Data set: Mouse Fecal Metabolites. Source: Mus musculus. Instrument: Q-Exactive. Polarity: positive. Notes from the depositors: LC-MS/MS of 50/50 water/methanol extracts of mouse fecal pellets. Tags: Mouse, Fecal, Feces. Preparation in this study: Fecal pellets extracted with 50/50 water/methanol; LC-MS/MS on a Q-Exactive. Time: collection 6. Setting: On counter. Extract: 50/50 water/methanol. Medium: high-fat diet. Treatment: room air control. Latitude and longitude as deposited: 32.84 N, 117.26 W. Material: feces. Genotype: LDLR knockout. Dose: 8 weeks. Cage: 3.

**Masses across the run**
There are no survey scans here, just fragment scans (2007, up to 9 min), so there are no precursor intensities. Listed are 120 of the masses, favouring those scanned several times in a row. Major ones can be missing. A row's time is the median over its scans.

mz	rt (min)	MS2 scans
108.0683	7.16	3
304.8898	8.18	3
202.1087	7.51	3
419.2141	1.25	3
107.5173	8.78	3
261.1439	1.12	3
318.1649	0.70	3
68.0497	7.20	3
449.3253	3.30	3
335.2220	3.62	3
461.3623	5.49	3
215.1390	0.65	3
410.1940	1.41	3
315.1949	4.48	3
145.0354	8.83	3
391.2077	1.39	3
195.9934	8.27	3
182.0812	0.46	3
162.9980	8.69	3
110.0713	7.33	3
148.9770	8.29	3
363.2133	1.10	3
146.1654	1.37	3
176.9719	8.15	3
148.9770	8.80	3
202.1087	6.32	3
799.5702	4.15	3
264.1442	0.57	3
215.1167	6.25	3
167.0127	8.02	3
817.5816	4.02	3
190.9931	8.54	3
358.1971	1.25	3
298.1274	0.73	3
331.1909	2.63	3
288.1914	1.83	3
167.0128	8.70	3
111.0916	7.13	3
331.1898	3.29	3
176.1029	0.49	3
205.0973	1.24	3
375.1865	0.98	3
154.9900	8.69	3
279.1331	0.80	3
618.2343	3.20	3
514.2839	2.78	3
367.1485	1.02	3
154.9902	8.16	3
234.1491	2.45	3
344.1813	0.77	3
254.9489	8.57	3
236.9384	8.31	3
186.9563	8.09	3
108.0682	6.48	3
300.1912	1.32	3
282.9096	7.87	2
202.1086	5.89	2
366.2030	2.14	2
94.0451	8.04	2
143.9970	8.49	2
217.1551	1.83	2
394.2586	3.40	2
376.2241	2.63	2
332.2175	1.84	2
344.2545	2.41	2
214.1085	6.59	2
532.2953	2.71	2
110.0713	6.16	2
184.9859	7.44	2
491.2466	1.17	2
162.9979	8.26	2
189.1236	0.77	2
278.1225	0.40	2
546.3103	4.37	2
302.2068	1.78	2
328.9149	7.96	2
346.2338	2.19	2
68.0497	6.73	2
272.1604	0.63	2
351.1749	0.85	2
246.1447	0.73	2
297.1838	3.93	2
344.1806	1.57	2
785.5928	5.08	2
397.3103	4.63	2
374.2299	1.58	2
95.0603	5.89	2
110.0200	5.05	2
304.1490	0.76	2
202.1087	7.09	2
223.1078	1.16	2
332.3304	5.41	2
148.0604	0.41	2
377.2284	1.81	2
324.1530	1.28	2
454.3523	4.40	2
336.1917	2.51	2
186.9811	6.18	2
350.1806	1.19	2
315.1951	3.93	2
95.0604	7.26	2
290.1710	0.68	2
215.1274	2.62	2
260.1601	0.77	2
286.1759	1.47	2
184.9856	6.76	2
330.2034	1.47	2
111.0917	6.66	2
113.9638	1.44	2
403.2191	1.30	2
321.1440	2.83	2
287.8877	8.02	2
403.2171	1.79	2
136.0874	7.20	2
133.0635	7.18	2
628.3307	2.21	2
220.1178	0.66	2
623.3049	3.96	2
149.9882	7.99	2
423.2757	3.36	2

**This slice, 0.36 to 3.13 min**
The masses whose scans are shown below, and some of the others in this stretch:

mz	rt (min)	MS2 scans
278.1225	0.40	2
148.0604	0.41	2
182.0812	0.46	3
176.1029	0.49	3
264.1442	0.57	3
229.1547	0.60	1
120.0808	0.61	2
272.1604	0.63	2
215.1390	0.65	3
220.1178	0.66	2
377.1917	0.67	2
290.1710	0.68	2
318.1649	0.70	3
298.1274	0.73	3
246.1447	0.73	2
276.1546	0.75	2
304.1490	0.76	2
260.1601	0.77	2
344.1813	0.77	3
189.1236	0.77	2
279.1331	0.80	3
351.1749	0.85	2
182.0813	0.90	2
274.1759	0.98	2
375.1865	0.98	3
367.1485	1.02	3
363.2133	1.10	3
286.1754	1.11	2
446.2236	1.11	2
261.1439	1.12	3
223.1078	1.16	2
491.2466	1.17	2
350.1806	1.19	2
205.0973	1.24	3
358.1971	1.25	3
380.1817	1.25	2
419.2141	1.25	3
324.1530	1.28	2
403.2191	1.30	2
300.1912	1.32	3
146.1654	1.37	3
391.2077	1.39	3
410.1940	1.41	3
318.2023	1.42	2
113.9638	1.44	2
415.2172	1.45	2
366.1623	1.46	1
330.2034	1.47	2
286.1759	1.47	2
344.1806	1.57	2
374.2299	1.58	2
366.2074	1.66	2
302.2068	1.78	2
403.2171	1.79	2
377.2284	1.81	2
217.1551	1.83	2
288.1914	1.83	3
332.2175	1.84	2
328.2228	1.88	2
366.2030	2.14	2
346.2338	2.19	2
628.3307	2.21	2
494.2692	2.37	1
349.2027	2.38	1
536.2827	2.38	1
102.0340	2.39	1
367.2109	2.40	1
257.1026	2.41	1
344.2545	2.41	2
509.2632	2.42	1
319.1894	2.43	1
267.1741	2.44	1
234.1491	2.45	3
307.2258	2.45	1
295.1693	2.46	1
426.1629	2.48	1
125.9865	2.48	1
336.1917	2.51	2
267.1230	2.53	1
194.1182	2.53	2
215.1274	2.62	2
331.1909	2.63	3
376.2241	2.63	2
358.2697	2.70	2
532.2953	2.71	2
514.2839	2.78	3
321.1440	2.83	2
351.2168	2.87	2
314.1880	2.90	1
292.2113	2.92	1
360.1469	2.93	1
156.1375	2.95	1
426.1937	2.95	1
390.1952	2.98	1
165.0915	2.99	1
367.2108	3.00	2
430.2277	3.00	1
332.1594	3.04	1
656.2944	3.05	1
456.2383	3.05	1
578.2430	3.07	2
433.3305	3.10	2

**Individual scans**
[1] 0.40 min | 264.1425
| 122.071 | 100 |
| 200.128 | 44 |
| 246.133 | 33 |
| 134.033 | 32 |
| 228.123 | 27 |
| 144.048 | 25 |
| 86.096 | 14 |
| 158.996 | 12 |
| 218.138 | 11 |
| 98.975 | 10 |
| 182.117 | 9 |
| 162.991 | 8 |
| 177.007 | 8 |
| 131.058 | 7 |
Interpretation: The ion is C11H22NO6+. This scan alone may not settle the call.

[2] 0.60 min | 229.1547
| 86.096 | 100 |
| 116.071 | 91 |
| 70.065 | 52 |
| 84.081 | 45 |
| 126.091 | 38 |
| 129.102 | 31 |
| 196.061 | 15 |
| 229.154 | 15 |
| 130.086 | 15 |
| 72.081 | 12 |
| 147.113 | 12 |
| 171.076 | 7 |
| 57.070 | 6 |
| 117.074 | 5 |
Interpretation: Likely formula C11H20N2O3 ([M+H]+, ion C11H21N2O3+). Estimated probability 0.98.
Ranked candidates for C11H20N2O3 [M+H]+:
Leucylproline, CC(C)CC(N)C(=O)N1CCCC1C(=O)O, p=25%
H-Ile-Pro-OH, CCC(C)C(N)C(=O)N1CCCC1C(=O)O, p=5%
something else, p=70%
Fragment ions:
229.154 precursor
171.076 C7H11N2O3+ loss of C4H10
147.113 C6H15N2O2+ loss of C5H6O
130.086 C6H12NO2+ loss of C5H9NO
129.102 C6H13N2O+ loss of C5H8O2
126.091 C7H12NO+ loss of C4H9NO2
116.071 C5H10NO2+ loss of C6H11NO
86.096 C5H12N+ loss of C6H9NO3
84.081 C5H10N+ loss of C6H11NO3
72.081 C4H10N+ loss of C7H11NO3
70.065 C4H8N+ loss of C7H13NO3
57.070 C4H9+ loss of C7H12N2O3

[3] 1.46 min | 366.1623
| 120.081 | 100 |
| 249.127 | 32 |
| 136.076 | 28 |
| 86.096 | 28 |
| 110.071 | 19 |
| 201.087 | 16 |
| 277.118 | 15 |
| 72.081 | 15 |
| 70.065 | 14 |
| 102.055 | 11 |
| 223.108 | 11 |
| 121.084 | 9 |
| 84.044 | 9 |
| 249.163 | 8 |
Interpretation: Likely formula C15H25N3O6 ([M+Na]+, ion C15H25N3NaO6+). Another ion of the same compound would help confirm this. Estimated probability 0.91.
Fragment ions:
136.076 C8H10NO+
120.081 C8H10N+
110.071 C5H8N3+
102.055 C4H8NO2+
86.096 C5H12N+
84.044 C4H6NO+
72.081 C4H10N+
70.065 C4H8N+

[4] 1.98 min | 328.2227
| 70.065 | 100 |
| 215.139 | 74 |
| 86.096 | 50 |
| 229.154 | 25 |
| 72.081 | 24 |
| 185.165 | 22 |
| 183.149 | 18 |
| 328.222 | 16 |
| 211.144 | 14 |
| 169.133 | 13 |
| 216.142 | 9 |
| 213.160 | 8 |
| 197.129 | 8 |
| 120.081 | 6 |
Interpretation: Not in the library, but it fragments like diprotin A (CCC(C)C(N)C(=O)N1CCCC1C(=O)NC(C(=O)O)C(C)CC) offset by -14.0157 = -CH2. Likely C16H29N3O4, observed as [M+H]+. Suggests one CH2 fewer (demethylated form or lower homolog). The link is tentative.
Fragment ions:
328.222 precursor
229.154 C11H21N2O3+ loss of C5H9NO
215.139 C10H19N2O3+ loss of C6H11NO
211.144 C11H19N2O2+ loss of C5H11NO2
197.129 C10H17N2O2+ loss of C6H13NO2
183.149 C10H19N2O+ loss of C6H11NO3
169.133 C9H17N2O+ loss of C7H13NO3
86.096 C5H12N+
72.081 C4H10N+
70.065 C4H8N+

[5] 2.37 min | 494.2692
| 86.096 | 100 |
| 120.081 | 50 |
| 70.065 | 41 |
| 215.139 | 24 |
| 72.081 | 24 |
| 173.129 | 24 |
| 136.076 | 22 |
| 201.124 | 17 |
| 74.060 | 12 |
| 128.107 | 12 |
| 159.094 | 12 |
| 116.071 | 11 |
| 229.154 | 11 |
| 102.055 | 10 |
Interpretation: Fragments with one fitting formula: 120.081 C8H10N+, 116.071 C5H10NO2+, 102.055 C4H8NO2+, 86.096 C5H12N+, 74.060 C3H8NO+, 72.081 C4H10N+, 70.065 C4H8N+. Possible markers: 120.081 (phenylalanine immonium), 86.096 (leucine or isoleucine immonium), 70.065 (proline immonium).

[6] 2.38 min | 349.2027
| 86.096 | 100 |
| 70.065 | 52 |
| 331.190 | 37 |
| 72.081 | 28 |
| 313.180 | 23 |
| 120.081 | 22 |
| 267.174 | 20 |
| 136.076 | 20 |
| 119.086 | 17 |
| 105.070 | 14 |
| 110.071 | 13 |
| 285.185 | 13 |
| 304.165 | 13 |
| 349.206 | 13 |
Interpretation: Mass differences fit 2 H2O to 313.180. Fragments with one fitting formula: 120.081 C8H10N+, 119.086 C9H11+, 105.070 C8H9+, 86.096 C5H12N+, 72.081 C4H10N+, 70.065 C4H8N+. Possible markers: 120.081 (phenylalanine immonium), 86.096 (leucine or isoleucine immonium), 70.065 (proline immonium). Formula candidates: C21H25N4O+, score 0.47.

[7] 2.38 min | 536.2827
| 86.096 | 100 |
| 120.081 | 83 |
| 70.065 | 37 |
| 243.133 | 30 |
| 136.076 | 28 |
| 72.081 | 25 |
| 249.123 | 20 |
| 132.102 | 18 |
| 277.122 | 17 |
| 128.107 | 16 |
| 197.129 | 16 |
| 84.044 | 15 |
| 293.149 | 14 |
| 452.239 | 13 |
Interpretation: Fragments with one fitting formula: 120.081 C8H10N+, 86.096 C5H12N+, 84.044 C4H6NO+, 72.081 C4H10N+, 70.065 C4H8N+. Possible markers: 120.081 (phenylalanine immonium), 86.096 (leucine or isoleucine immonium), 84.044 (glutamate or glutamine fragment).

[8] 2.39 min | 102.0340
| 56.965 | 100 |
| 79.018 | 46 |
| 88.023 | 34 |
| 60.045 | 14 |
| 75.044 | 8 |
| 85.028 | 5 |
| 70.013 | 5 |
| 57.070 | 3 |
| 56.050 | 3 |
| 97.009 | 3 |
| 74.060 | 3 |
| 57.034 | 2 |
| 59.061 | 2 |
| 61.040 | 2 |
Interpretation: Unassigned.

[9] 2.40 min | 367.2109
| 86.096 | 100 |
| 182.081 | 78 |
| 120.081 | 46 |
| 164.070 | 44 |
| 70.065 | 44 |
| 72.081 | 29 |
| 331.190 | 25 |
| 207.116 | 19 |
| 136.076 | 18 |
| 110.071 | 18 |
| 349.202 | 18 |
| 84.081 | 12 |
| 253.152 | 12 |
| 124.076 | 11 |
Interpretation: Mass differences fit H2O to 349.202, 2 H2O to 331.190. Fragments with one fitting formula: 120.081 C8H10N+, 86.096 C5H12N+, 84.081 C5H10N+, 72.081 C4H10N+, 70.065 C4H8N+. Possible markers: 120.081 (phenylalanine immonium), 86.096 (leucine or isoleucine immonium), 70.065 (proline immonium).

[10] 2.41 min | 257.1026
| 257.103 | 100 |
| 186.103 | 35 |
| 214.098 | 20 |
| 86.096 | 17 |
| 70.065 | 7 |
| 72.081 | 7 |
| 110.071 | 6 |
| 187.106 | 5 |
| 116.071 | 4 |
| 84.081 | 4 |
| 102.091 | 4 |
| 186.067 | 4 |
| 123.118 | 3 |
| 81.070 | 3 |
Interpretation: Likely Lumiflavin, Cc1cc2nc3c(O)nc(=O)nc-3n(C)c2cc1C (C13H12N4O2, [M+H]+). Estimated probability 0.77.
Ranked candidates for C13H12N4O2 [M+H]+:
Lumiflavin, Cc1cc2nc3c(O)nc(=O)nc-3n(C)c2cc1C, p=77%
something else, p=23%
Fragment ions:
257.103 precursor
214.098 C12H12N3O+ loss of HNCO
186.103 C11H12N3+ loss of C2HNO2
186.067 C10H8N3O+ loss of C3H5NO
110.071 C5H8N3+ loss of C8H5NO2
81.070 C6H9+ loss of C7H4N4O2
70.065 C4H8N+ loss of C9H5N3O2

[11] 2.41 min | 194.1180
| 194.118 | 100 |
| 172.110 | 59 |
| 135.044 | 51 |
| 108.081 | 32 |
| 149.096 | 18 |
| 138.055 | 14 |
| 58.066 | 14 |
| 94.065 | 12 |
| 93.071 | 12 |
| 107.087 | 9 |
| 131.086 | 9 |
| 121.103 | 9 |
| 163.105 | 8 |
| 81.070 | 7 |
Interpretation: Likely formula C11H15NO2 ([M+H]+, ion C11H16NO2+). Estimated probability 0.82.
Fragment ions:
194.118 precursor
149.096 C10H13O+ loss of CH3NO
138.055 C7H8NO2+ loss of C4H8
135.044 C8H7O2+ loss of C3H9N
131.086 C10H11+ loss of CH5NO2
108.081 C7H10N+ loss of C4H6O2
107.087 C8H11+ loss of C3H5NO2
94.065 C6H8N+ loss of C5H8O2
93.071 C7H9+ loss of C4H7NO2
81.070 C6H9+ loss of C5H7NO2
58.066 C3H8N+ loss of C8H8O2

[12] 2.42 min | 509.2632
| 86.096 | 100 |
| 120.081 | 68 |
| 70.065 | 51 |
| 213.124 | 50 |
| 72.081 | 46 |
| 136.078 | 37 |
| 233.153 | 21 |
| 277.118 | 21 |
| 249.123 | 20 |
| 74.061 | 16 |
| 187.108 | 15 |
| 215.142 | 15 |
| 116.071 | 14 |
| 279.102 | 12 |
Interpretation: Likely formula C24H36N4O8 ([M+H]+, ion C24H37N4O8+). This scan alone may not settle the call. Estimated probability 0.78.
Fragment ions:
279.102 C18H15O3+
277.118 C14H17N2O4+
249.123 C13H17N2O3+
233.153 C15H21O2+
215.142 C15H19O+
213.124 C10H17N2O3+
187.108 C8H15N2O3+
120.081 C8H10N+
116.071 C5H10NO2+
86.096 C5H12N+
74.061 C3H8NO+
72.081 C4H10N+
70.065 C4H8N+

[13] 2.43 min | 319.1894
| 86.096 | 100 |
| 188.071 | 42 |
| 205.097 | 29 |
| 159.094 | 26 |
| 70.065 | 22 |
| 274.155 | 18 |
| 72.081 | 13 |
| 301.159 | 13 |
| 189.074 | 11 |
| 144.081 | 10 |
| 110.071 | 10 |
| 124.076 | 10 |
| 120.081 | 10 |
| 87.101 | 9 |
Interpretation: Fragments with one fitting formula: 144.081 C10H10N+, 120.081 C8H10N+, 86.096 C5H12N+, 72.081 C4H10N+, 70.065 C4H8N+. Possible markers: 86.096 (leucine or isoleucine immonium), 70.065 (proline immonium).

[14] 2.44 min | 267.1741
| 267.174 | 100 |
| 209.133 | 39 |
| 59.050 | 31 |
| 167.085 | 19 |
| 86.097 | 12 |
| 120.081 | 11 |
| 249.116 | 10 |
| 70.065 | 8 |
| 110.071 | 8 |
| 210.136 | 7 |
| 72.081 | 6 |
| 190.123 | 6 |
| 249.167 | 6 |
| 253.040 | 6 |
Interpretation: Fragments with one fitting formula: 86.097 C5H12N+, 72.081 C4H10N+, 59.050 C3H7O+. Possible markers: 86.097 (leucine or isoleucine immonium).

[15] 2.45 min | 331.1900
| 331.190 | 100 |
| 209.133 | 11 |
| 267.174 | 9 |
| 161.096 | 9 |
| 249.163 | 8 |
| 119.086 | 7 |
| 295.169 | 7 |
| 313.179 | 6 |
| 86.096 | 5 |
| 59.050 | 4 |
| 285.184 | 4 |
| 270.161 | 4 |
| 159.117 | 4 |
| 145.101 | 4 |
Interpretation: Mass differences fit H2O to 313.179, 2 H2O to 295.169, CH2O2 to 285.184, CH2O2 + H2O to 267.174. Fragments with one fitting formula: 159.117 C12H15+, 145.101 C11H13+, 119.086 C9H11+, 86.096 C5H12N+, 59.050 C3H7O+. Possible markers: 86.096 (leucine or isoleucine immonium).

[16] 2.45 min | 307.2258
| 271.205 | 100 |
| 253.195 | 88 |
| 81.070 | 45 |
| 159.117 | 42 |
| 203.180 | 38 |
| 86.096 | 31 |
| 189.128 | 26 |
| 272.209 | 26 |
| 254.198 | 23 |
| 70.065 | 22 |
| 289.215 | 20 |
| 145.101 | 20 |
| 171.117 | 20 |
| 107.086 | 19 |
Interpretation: Mass differences fit H2O to 289.215, 2 H2O to 271.205, 3 H2O to 253.195. Fragments with one fitting formula: 159.117 C12H15+, 145.101 C11H13+, 107.086 C8H11+, 86.096 C5H12N+, 81.070 C6H9+, 70.065 C4H8N+. Possible markers: 86.096 (leucine or isoleucine immonium), 70.065 (proline immonium).

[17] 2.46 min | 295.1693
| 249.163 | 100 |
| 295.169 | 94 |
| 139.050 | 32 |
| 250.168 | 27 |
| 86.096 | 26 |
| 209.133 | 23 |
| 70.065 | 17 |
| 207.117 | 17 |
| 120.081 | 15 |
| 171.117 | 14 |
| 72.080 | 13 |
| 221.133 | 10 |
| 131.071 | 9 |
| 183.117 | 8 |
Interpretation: Mass differences fit CH2O2 to 249.163. Fragments with one fitting formula: 171.117 C13H15+, 120.081 C8H10N+, 86.096 C5H12N+, 72.080 C4H10N+, 70.065 C4H8N+. Possible markers: 86.096 (leucine or isoleucine immonium), 70.065 (proline immonium).

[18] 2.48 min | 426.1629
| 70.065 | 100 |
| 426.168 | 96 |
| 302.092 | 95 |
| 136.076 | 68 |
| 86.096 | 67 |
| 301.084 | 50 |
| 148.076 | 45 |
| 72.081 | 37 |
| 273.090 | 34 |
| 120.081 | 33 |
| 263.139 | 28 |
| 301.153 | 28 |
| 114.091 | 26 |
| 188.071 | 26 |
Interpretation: Fragments with one fitting formula: 120.081 C8H10N+, 86.096 C5H12N+, 72.081 C4H10N+, 70.065 C4H8N+. Possible markers: 120.081 (phenylalanine immonium), 86.096 (leucine or isoleucine immonium), 70.065 (proline immonium).

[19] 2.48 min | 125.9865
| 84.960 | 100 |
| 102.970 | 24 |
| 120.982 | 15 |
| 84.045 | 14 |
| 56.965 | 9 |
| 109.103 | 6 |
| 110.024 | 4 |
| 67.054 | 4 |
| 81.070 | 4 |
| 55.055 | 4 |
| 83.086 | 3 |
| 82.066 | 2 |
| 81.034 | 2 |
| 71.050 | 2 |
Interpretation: Probably not a sample metabolite as such: calcium adduct ion, CaC3H4NO2+. Estimated probability 0.65.

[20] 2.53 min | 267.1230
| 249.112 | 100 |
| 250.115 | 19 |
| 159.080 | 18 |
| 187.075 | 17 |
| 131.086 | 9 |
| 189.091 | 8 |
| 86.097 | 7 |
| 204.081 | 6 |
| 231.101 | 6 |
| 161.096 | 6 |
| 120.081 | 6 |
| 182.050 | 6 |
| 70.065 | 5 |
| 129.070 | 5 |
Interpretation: Likely formula C14H18O5 ([M+H]+, ion C14H19O5+). Estimated probability 0.91.
Fragment ions:
249.112 C14H17O4+ loss of H2O
231.101 C14H15O3+ loss of 2 H2O
189.091 C12H13O2+ loss of C2H6O3
187.075 C12H11O2+
161.096 C11H13O+ loss of C3H6O4
159.080 C11H11O+ loss of C3H8O4
131.086 C10H11+ loss of C4H8O5
129.070 C10H9+ loss of C4H10O5

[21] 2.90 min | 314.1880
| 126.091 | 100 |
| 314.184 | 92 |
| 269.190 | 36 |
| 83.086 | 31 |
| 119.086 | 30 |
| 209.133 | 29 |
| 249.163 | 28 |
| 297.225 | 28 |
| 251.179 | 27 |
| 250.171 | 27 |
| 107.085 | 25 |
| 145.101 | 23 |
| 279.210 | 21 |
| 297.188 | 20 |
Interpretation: Mass differences fit CH2O2 + H2O to 250.171. Fragments with one fitting formula: 145.101 C11H13+, 119.086 C9H11+, 107.085 C8H11+, 83.086 C6H11+.

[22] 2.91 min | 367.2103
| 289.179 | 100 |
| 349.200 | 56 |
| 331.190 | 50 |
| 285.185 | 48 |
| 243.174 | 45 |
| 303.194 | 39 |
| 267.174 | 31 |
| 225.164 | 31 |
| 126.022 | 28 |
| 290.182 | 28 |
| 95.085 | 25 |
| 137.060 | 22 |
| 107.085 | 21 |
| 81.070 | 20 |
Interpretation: Mass differences fit H2O to 349.200, 2 H2O to 331.190, CH2O2 + H2O to 303.194. Fragments with one fitting formula: 107.085 C8H11+, 95.085 C7H11+, 81.070 C6H9+.

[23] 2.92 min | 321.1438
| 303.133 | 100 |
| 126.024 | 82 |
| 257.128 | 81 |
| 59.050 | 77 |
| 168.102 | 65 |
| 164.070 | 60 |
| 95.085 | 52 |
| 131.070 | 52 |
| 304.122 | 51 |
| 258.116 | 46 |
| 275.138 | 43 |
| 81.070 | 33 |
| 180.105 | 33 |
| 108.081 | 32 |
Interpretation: Likely formula C16H20N2O5 ([M+H]+, ion C16H21N2O5+). Estimated probability 0.72.
Fragment ions:
303.133 C16H19N2O4+ loss of H2O
275.138 C15H19N2O3+ loss of CH2O2
257.128 C15H17N2O2+ loss of CH2O2 + H2O
168.102 C9H14NO2+ loss of C7H7NO3
164.070 C9H10NO2+ loss of C7H11NO3
131.070 C6H11O3+ loss of C10H10N2O2
108.081 C7H10N+
95.085 C7H11+
81.070 C6H9+
59.050 C3H7O+

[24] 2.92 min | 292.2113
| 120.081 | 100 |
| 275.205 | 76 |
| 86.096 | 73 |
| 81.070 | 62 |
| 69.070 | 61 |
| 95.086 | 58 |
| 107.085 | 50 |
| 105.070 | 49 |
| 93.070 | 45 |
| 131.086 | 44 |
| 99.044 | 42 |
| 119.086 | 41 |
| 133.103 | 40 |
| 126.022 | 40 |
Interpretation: Ion formula probably C14H30NO5+. Another ion of the same compound would help confirm this. Estimated probability 0.63.
Fragment ions:
131.086 C10H11+
120.081 C8H10N+
119.086 C9H11+
107.085 C8H11+
105.070 C8H9+
99.044 C5H7O2+
95.086 C7H11+
93.070 C7H9+
86.096 C5H12N+
81.070 C6H9+
69.070 C5H9+

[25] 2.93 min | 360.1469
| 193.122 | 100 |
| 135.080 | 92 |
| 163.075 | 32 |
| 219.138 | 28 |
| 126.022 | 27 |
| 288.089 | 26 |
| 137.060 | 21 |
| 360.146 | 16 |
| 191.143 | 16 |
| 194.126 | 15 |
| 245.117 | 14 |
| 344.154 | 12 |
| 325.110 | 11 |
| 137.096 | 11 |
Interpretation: Likely formula C16H25NO6S ([M+H]+, ion C16H26NO6S+). This scan alone may not settle the call. Estimated probability 0.77.
Ranked candidates for C16H25NO6S [M+H]+:
COc1cc(CCCCCCC(=O)NCCS(=O)(=O)O)ccc1O (in silico), p=14%
something else, p=86%
Fragment ions:
360.146 precursor
325.110 C16H21O5S+ loss of H2O + NH3
288.089 C12H18NO5S+ loss of C4H8O
245.117 C15H17O3+
219.138 C14H19O2+ loss of C2H7NO4S
193.122 C12H17O2+ loss of C4H9NO4S
191.143 C13H19O+ loss of C3H7NO5S
163.075 C10H11O2+ loss of C6H15NO4S
137.096 C9H13O+
137.060 C8H9O2+
135.080 C9H11O+
126.022 C2H8NO3S+

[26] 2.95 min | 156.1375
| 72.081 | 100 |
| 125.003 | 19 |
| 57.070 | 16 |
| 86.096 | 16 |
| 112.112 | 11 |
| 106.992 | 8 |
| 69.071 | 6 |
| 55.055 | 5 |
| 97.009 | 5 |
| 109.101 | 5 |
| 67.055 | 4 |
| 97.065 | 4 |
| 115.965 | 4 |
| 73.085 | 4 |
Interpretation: Likely formula C9H17NO ([M+H]+, ion C9H18NO+). Estimated probability 0.87.
Fragment ions:
112.112 C7H14N+ loss of C2H4O
109.101 C8H13+ loss of CH5NO
97.065 C6H9O+ loss of C3H9N
86.096 C5H12N+ loss of C4H6O
72.081 C4H10N+ loss of C5H8O
69.071 C5H9+ loss of C4H9NO
67.055 C5H7+ loss of C4H11NO
57.070 C4H9+ loss of C5H9NO
55.055 C4H7+ loss of C5H11NO

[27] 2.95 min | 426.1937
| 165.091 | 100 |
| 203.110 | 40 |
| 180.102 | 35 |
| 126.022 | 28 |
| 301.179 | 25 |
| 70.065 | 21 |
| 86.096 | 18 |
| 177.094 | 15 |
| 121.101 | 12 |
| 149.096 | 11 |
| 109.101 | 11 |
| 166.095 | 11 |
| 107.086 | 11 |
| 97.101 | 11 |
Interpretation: Ion formula probably C21H32NO6S+. This scan alone may not settle the call. Estimated probability 0.60.
Fragment ions:
301.179 C19H25O3+ loss of C2H7NO3S
203.110 C10H19O2S+
180.102 C10H14NO2+
177.094 C8H17O2S+
165.091 C10H13O2+
149.096 C10H13O+
126.022 C2H8NO3S+
121.101 C9H13+
109.101 C8H13+
107.086 C8H11+
97.101 C7H13+
86.096 C5H12N+
70.065 C4H8N+

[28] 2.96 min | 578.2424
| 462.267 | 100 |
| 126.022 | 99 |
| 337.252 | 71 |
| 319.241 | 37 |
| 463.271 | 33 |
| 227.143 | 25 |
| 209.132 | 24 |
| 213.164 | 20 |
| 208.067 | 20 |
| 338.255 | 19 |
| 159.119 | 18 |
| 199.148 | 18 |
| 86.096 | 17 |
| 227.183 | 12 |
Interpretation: Tentatively 3-Sulfocholyltaurine, CC(CCC(=O)NCCS(=O)(=O)O)C1CCC2C3C(O)CC4CC(OS(=O)(=O)O)CCC4(C)C3CC(O)C12C or a related isomer (C26H45NO10S2, [M+H-H2O]+). Estimated probability 0.52.
Ranked candidates:
3-Sulfocholyltaurine, CC(CCC(=O)NCCS(=O)(=O)O)C1CCC2C3C(O)CC4CC(OS(=O)(=O)O)CCC4(C)C3CC(O)C12C as [M+H-H2O]+, p=20%
CC(CCC(=O)NCCS(=O)(=O)O)C1CCC2C3C(OS(=O)(=O)O)CC4CC(O)CCC4(C)C3CC(O)C12C as [M+H-H2O]+, p=7%
CC(CCC(=O)NCCS(=O)(=O)O)C1CCC2C3C(O)C=C4CC(OS(=O)(=O)O)CCC4(C)C3CCC12C as [M+H]+, p=6%
something else, p=67%
Fragment ions:
337.252 C24H33O+
319.241 C24H31+
227.183 C14H27S+
227.143 C16H19O+
213.164 C16H21+
209.132 C16H17+
199.148 C15H19+
159.119 C9H19S+
126.022 C2H8NO3S+
86.096 C5H12N+

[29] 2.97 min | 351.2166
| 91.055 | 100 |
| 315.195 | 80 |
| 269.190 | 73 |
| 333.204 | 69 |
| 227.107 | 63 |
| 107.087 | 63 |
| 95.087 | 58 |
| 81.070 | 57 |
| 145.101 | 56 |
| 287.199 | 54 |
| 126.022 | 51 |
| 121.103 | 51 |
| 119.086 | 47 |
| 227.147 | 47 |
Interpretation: Mass differences fit H2O to 333.204, 2 H2O to 315.195, CH2O2 + H2O to 287.199. Fragments with one fitting formula: 145.101 C11H13+, 119.086 C9H11+, 107.087 C8H11+, 95.087 C7H11+, 91.055 C7H7+, 81.070 C6H9+. Possible markers: 91.055 (benzyl or tropylium).

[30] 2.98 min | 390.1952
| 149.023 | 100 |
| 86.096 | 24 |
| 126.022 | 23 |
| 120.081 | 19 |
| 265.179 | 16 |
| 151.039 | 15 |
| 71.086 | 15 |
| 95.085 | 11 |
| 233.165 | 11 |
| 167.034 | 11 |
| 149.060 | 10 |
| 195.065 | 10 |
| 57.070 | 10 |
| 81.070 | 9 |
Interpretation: Fragments with one fitting formula: 120.081 C8H10N+, 95.085 C7H11+, 86.096 C5H12N+, 81.070 C6H9+, 71.086 C5H11+, 57.070 C4H9+. Possible markers: 120.081 (phenylalanine immonium), 86.096 (leucine or isoleucine immonium).

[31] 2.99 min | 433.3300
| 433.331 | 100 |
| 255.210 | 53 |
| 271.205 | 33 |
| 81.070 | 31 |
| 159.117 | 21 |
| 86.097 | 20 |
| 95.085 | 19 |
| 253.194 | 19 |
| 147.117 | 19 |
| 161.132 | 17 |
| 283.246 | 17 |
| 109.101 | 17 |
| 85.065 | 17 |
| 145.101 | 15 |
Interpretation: Fragments with one fitting formula: 161.132 C12H17+, 159.117 C12H15+, 147.117 C11H15+, 145.101 C11H13+, 109.101 C8H13+, 95.085 C7H11+, 86.097 C5H12N+, 81.070 C6H9+. Possible markers: 86.097 (leucine or isoleucine immonium).

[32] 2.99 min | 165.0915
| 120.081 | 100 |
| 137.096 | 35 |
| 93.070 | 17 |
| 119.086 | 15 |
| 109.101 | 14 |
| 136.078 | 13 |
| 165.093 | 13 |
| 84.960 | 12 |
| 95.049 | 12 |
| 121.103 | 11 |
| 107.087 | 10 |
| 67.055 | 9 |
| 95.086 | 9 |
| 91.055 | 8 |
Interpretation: Mass differences fit CO to 137.096, CO2 to 121.103, CH2O2 to 119.086. Fragments with one fitting formula: 120.081 C8H10N+, 119.086 C9H11+, 109.101 C8H13+, 107.087 C8H11+, 95.086 C7H11+, 93.070 C7H9+, 91.055 C7H7+, 67.055 C5H7+. Possible markers: 120.081 (phenylalanine immonium).

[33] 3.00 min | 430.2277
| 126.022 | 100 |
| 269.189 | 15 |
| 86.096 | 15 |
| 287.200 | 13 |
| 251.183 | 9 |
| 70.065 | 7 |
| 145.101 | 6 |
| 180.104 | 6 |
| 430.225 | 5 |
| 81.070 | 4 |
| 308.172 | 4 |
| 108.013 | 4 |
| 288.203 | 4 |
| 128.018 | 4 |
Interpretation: The ion is best explained as C21H36NO6S+.
Fragment ions:
430.225 precursor
287.200 C19H27O2+
269.189 C19H25O+
180.104 C7H18NO2S+
145.101 C11H13+
126.022 C2H8NO3S+
86.096 C5H12N+
81.070 C6H9+
70.065 C4H8N+

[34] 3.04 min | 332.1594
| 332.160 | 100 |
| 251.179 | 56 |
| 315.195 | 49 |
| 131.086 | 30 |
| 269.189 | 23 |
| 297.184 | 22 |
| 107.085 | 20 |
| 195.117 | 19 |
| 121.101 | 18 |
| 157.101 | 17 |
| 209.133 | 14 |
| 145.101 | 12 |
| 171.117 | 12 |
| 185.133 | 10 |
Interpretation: Likely formula C17H21N3O4 ([M+H]+, ion C17H22N3O4+). This scan alone may not settle the call. Estimated probability 0.76.
Ranked candidates for C17H18N2O4 [M+NH4]+:
DMCM, CCc1c(C(=O)OC)ncc2[nH]c3cc(OC)c(OC)cc3c12, p=15%
something else, p=85%
Fragment ions:
332.160 precursor
209.133 C16H17+ loss of CH5N3O4
195.117 C15H15+ loss of C2H7N3O4
185.133 C14H17+ loss of C3H5N3O4
171.117 C13H15+ loss of C4H7N3O4
157.101 C12H13+ loss of C5H9N3O4
145.101 C11H13+ loss of C6H9N3O4
131.086 C10H11+
121.101 C9H13+
107.085 C8H11+

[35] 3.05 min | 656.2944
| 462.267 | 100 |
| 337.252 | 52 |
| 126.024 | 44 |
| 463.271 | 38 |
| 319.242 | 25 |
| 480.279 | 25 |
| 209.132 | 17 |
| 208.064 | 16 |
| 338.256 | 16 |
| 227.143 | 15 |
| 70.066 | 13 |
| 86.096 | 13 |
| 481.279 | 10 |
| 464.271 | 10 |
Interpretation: Ion formula probably C28H51N2O11S2+. What was isolated is the M+1 isotope of that ion. Estimated probability 0.56.

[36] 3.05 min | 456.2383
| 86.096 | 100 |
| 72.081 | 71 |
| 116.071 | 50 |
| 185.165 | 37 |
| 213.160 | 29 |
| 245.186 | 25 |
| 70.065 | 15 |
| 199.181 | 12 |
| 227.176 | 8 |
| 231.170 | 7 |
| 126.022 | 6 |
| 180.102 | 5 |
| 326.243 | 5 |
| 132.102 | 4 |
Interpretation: Fragments with one fitting formula: 116.071 C5H10NO2+, 86.096 C5H12N+, 72.081 C4H10N+, 70.065 C4H8N+. Possible markers: 86.096 (leucine or isoleucine immonium).

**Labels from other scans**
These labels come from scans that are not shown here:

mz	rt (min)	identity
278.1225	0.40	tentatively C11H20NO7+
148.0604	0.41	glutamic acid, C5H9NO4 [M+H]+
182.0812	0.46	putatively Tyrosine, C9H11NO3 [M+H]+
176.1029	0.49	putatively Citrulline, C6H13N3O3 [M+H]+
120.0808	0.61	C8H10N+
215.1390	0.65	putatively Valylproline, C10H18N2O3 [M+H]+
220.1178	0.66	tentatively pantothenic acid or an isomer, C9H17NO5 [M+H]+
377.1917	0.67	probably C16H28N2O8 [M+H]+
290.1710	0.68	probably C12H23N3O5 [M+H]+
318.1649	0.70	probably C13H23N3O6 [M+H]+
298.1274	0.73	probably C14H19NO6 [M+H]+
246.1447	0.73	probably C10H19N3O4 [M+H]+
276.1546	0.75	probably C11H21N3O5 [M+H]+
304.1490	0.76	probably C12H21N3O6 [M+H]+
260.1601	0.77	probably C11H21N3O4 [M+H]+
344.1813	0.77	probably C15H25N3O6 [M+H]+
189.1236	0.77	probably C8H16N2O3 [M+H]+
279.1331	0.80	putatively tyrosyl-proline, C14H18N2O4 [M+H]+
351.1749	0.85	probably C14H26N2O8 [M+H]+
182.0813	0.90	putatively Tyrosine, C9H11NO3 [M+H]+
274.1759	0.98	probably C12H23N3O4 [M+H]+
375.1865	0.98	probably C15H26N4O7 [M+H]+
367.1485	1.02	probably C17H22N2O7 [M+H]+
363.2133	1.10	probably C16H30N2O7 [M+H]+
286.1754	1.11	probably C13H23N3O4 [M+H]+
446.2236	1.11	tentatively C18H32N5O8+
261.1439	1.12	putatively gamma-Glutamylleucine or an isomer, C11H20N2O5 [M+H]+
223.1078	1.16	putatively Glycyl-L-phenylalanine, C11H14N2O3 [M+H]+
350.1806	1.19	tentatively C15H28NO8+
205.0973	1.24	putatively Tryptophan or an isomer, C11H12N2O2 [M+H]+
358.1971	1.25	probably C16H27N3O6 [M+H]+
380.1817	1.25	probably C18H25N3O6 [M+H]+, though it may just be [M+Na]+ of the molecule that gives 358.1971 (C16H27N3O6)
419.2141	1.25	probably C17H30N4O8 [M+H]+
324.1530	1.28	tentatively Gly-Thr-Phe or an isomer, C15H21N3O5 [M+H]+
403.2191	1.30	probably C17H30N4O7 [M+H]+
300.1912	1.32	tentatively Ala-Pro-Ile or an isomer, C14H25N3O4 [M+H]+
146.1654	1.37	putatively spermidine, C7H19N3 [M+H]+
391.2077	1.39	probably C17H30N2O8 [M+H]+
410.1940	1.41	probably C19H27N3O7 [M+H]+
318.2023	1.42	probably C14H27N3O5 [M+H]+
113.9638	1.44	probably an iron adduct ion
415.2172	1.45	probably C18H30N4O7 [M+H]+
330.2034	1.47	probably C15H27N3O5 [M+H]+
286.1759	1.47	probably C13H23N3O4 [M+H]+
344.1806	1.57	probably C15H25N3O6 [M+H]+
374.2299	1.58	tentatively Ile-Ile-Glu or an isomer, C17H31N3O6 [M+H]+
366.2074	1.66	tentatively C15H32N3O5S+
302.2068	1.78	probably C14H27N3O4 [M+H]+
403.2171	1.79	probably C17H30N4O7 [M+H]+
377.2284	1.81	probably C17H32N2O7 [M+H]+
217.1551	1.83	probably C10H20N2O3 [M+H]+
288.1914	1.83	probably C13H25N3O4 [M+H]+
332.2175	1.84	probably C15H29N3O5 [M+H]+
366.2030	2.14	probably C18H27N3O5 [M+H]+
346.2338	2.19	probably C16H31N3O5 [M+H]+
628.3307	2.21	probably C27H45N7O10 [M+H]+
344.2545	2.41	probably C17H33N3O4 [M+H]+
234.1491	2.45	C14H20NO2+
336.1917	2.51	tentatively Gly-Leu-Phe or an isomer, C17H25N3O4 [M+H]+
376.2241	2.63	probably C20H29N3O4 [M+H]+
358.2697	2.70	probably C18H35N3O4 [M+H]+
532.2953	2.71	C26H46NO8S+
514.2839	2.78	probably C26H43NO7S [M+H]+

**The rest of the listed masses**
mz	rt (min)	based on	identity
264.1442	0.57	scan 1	probably C11H22NO6+
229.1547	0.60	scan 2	probably C11H20N2O3 [M+H]+
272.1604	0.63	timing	probably [M+H-H2O]+ of the molecule that gives 290.1710 (C12H23N3O5)
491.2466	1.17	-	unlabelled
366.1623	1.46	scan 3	probably C15H25N3O6 [M+Na]+
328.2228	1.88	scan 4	probably C16H29N3O4 [M+H]+
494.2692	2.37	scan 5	unlabelled
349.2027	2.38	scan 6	unlabelled
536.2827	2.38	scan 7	unlabelled
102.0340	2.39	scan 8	unlabelled
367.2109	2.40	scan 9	unlabelled
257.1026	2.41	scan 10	likely Lumiflavin, C13H12N4O2 [M+H]+
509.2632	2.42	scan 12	probably C24H36N4O8 [M+H]+
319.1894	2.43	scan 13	unlabelled
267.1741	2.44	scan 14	unlabelled
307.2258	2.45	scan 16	unlabelled
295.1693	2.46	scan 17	unlabelled
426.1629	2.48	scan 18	unlabelled
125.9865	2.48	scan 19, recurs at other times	probably a calcium adduct ion (perhaps background, or a peak's tail)
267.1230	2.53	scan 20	probably C14H18O5 [M+H]+
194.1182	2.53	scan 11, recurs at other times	probably C11H15NO2 [M+H]+ (perhaps background, or a peak's tail)
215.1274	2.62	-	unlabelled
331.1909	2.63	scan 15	unlabelled
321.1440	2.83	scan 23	probably C16H20N2O5 [M+H]+
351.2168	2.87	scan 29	unlabelled
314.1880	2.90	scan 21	unlabelled
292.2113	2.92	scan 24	tentatively C14H30NO5+
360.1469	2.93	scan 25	probably C16H25NO6S [M+H]+
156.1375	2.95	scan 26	probably C9H17NO [M+H]+
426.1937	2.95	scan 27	tentatively C21H32NO6S+
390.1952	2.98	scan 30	unlabelled
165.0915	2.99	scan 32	unlabelled
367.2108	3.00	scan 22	unlabelled
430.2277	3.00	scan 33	C21H36NO6S+
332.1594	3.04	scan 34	probably C17H21N3O4 [M+H]+
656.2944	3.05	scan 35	perhaps an isotope peak of C28H51N2O11S2+
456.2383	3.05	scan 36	unlabelled
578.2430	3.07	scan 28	tentatively 3-Sulfocholyltaurine or an isomer, C26H45NO10S2 [M+H-H2O]+
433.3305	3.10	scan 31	unlabelled

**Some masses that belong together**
- At 0.68 min, 2 masses probably come from one molecule, C12H23N3O5: 290.1710 [M+H]+ and 272.1604 [M+H-H2O]+.